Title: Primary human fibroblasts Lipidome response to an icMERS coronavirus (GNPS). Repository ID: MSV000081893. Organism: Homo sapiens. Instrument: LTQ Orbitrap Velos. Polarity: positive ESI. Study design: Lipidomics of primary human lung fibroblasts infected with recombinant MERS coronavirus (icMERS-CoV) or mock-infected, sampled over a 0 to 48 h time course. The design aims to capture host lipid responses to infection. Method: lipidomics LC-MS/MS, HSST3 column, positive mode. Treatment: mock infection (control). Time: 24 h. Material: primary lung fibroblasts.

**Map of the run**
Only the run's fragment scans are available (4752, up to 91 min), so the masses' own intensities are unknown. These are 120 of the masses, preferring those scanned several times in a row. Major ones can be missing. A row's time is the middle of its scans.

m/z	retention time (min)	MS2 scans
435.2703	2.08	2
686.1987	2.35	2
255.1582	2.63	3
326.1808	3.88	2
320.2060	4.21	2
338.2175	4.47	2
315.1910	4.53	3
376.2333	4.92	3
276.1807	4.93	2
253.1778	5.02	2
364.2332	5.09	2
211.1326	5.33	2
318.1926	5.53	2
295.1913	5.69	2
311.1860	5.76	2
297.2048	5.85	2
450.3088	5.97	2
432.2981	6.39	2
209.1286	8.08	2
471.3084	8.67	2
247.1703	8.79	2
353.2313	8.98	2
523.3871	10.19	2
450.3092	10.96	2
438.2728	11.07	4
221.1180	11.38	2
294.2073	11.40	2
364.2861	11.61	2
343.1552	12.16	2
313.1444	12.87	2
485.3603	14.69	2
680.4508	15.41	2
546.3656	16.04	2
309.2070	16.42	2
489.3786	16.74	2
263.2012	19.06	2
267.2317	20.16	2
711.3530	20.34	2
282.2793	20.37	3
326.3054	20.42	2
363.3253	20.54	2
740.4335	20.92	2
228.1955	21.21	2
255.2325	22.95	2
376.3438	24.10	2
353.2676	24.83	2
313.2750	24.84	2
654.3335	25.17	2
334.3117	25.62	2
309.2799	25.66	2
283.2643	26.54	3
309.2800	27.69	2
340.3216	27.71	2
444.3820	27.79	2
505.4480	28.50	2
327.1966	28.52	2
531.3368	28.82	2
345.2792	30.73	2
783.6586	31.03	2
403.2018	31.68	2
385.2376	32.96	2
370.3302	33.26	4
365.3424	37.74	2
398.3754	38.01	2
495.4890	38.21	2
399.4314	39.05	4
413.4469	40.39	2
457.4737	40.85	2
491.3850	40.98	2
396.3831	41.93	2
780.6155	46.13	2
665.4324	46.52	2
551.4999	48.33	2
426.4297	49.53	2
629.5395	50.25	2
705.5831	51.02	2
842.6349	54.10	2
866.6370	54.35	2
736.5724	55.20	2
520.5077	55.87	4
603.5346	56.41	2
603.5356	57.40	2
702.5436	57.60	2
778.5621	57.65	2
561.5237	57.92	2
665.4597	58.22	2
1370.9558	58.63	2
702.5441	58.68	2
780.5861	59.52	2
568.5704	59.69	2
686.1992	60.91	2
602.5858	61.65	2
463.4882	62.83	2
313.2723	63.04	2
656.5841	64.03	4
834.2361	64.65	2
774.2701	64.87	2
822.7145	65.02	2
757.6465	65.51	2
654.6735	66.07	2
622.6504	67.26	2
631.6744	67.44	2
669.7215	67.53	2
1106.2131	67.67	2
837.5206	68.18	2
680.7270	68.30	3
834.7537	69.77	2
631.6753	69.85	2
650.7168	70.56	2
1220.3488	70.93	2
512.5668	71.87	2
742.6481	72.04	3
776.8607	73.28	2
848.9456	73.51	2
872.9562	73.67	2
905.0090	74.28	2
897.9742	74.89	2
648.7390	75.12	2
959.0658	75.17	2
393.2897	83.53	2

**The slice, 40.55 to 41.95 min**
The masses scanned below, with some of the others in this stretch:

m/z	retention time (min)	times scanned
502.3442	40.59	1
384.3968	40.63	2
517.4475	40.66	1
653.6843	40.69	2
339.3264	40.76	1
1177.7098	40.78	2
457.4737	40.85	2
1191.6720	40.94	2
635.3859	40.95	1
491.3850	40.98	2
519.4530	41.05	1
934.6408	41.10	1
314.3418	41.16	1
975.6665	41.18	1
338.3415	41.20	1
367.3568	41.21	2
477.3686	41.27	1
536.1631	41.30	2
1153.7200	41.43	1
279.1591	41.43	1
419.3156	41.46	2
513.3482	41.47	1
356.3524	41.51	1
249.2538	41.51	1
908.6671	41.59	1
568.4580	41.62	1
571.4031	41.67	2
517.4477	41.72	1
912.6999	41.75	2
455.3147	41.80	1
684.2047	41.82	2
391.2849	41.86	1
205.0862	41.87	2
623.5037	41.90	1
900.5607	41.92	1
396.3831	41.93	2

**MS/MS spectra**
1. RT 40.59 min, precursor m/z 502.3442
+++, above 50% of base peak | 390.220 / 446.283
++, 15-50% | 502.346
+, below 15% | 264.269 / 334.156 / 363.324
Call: Tentative formulas, best first: C32H44N3O2+, score 0.18. Mass differences fit C4H8 to 446.283.

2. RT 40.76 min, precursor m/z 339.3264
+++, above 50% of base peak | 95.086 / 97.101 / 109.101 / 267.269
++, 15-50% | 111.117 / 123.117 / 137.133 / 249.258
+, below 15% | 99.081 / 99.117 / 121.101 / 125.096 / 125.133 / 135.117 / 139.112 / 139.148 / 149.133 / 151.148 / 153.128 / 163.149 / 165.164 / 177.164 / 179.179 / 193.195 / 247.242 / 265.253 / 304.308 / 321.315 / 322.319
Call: Ion C22H43O2+, likely [M+H]+ of C22H42O2; structure open.
Annotated peaks:
267.269 C18H35O+ (C4H8O lost)
249.258 C18H33+ (C4H10O2 lost)
179.179 C13H23+
165.164 C12H21+
151.148 C11H19+
149.133 C11H17+
137.133 C10H17+
135.117 C10H15+
125.133 C9H17+
123.117 C9H15+
111.117 C8H15+
109.101 C8H13+
97.101 C7H13+
95.086 C7H11+

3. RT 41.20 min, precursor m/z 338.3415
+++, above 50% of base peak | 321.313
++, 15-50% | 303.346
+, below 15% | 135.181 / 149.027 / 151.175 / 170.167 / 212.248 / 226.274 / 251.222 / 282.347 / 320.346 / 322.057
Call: Ion formula C22H44NO+; adduct and structure open.
Annotated peaks:
321.313 C22H41O+ (NH3 lost)

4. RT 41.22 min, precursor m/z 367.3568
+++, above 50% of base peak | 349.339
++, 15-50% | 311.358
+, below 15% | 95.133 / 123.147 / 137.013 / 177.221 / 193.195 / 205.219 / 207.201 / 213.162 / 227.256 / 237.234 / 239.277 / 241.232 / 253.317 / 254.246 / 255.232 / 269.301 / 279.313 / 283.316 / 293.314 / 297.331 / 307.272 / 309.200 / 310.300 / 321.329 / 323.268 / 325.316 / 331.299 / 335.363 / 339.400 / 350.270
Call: Ion formula C24H47O2+; adduct and structure open. This scan alone may not settle the call. Some main peaks are unassigned, so the spectrum may be mixed.

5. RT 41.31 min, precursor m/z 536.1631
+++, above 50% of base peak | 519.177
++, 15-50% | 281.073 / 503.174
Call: Reads as siloxane background ion. This scan alone may not settle the call.

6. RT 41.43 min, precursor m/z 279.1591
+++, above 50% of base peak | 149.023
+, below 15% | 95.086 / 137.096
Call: Tentatively Dibutyl phthalate, CCCCOC(=O)c1ccccc1C(=O)OCCCC or a related isomer (C16H22O4, [M+H]+). Class: Benzene and substituted derivatives.
Annotated peaks:
149.023 C8H5O3+

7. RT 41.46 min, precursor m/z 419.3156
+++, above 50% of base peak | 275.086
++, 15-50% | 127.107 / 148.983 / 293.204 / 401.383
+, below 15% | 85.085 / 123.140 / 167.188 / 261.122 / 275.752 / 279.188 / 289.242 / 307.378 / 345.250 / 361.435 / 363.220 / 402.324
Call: Ion formula C26H43O4+; adduct and structure open. This scan alone may not settle the call. Some main peaks are unassigned, so the spectrum may be mixed.

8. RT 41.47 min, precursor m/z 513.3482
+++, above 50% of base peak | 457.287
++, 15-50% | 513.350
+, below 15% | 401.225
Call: Best ion formula, uncertain: C32H50O3P+.
Annotated peaks:
513.350 C32H50O3P+ (precursor)
457.287 C28H42O3P+ (C4H8 lost)
401.225 C24H34O3P+
Ranked candidates for C32H49O3P [M+H]+:
CC(C)COp1oc2c(C(C)(C)C)cc(C(C)(C)C)cc2c2cc(C(C)(C)C)cc(C(C)(C)C)c2o1 (0.12)
CCCCOp1oc2c(C(C)(C)C)cc(C(C)(C)C)cc2c2cc(C(C)(C)C)cc(C(C)(C)C)c2o1 (in silico) (0.08)
CC(C)COp1oc2c(CC(C)C)cc(CC(C)C)cc2c2cc(CC(C)C)cc(CC(C)C)c2o1 (0.04)
none of these (0.76)

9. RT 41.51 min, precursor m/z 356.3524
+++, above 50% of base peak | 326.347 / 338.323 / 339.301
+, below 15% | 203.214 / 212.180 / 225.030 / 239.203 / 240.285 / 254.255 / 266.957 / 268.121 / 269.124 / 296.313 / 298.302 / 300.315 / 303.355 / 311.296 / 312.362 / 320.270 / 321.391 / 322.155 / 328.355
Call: Best ion formula, uncertain: C22H46NO2+.

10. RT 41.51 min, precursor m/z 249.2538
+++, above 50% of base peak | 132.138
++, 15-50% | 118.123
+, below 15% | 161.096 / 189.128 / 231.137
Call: Small ions: 132.138 C7H18NO+, 118.123 C6H16NO+.

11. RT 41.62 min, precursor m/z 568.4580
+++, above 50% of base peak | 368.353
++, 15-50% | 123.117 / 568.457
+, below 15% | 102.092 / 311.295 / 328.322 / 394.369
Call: Ion C33H62NO6+, likely [M+H]+ of C33H61NO6; structure open.
Annotated peaks:
568.457 C33H62NO6+ (precursor)
394.369 C25H48NO2+
368.353 C23H46NO2+
311.295 C20H39O2+
123.117 C9H15+
Ranked candidates for C33H61NO6 [M+H]+:
CCCCCCCCCCCCCCCCCC(=O)OCCN1C(C)(C)CC(OC(=O)CCC(=O)O)CC1(C)C (in silico) (0.21)
none of these (0.79)

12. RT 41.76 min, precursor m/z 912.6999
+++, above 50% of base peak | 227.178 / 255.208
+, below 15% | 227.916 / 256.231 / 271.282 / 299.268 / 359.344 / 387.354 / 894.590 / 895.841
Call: Ion formula C48H98NO14+; adduct and structure open. This scan alone may not settle the call.

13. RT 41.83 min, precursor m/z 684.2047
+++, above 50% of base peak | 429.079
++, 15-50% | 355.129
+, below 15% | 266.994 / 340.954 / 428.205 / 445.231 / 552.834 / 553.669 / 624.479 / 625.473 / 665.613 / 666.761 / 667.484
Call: Reads as siloxane background ion. This scan alone may not settle the call.

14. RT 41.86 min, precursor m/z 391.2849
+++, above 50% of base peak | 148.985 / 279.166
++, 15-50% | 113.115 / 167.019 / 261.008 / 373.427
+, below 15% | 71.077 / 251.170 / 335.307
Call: Best ion formula, uncertain: C24H39O4+. Some main peaks are unassigned, so the spectrum may be mixed.

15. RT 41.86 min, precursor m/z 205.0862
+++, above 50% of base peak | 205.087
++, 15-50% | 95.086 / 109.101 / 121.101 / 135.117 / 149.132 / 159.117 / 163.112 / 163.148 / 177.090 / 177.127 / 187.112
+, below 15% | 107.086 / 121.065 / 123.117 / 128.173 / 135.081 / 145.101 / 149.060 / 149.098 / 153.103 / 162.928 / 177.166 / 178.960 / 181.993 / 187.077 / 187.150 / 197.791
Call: Ion formula C12H13O3+; adduct and structure open.

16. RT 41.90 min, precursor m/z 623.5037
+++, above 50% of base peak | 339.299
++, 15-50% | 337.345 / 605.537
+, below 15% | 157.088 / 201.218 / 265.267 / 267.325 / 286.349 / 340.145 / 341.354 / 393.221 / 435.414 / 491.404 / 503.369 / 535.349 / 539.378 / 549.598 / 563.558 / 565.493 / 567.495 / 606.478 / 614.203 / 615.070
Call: Ion formula C41H67O4+; adduct and structure open. This scan alone may not settle the call. Some main peaks are unassigned, so the spectrum may be mixed.

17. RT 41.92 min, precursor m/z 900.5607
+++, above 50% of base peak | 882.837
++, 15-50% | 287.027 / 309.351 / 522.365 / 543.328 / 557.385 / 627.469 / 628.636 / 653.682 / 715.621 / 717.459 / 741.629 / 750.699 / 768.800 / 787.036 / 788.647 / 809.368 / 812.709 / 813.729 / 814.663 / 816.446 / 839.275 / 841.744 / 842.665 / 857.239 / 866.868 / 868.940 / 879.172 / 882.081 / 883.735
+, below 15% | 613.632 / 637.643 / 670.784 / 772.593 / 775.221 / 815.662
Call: Best ion formula, uncertain: C47H83NO13P+. This ion alone may not settle the call. Some main peaks are unassigned, so the spectrum may be mixed.

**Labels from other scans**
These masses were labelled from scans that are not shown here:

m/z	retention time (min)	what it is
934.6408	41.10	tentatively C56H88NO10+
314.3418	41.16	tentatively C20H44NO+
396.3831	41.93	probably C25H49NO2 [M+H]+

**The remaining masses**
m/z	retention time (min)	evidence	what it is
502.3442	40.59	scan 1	unassigned
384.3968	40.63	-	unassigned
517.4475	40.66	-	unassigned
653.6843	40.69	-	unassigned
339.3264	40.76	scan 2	probably C22H42O2 [M+H]+
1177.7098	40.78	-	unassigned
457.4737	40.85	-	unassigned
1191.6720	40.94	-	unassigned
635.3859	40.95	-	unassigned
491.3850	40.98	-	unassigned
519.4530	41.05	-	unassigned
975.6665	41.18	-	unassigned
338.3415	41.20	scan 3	C22H44NO+
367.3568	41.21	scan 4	probably C24H47O2+ (the spectrum may be mixed)
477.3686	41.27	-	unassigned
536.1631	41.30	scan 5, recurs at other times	probably a siloxane background ion (perhaps background, or a peak's tail)
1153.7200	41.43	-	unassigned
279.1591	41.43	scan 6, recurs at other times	tentatively Dibutyl phthalate or an isomer, C16H22O4 [M+H]+, usually a lab contaminant (perhaps background, or a peak's tail)
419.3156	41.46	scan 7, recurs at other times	probably C26H43O4+ (the spectrum may be mixed) (perhaps background, or a peak's tail)
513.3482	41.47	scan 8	tentatively C32H50O3P+
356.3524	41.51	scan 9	tentatively C22H46NO2+
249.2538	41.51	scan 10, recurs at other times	unassigned (perhaps background, or a peak's tail)
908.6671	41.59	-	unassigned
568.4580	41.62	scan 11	probably C33H61NO6 [M+H]+
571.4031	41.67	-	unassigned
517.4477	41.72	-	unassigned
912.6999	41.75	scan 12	probably C48H98NO14+
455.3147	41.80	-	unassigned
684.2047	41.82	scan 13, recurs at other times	probably a siloxane background ion (perhaps background, or a peak's tail)
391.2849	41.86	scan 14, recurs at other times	tentatively C24H39O4+ (the spectrum may be mixed) (perhaps background, or a peak's tail)
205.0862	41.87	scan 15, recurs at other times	probably C12H13O3+ (perhaps background, or a peak's tail)
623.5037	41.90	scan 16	probably C41H67O4+ (the spectrum may be mixed)
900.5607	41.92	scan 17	tentatively C47H83NO13P+ (the spectrum may be mixed)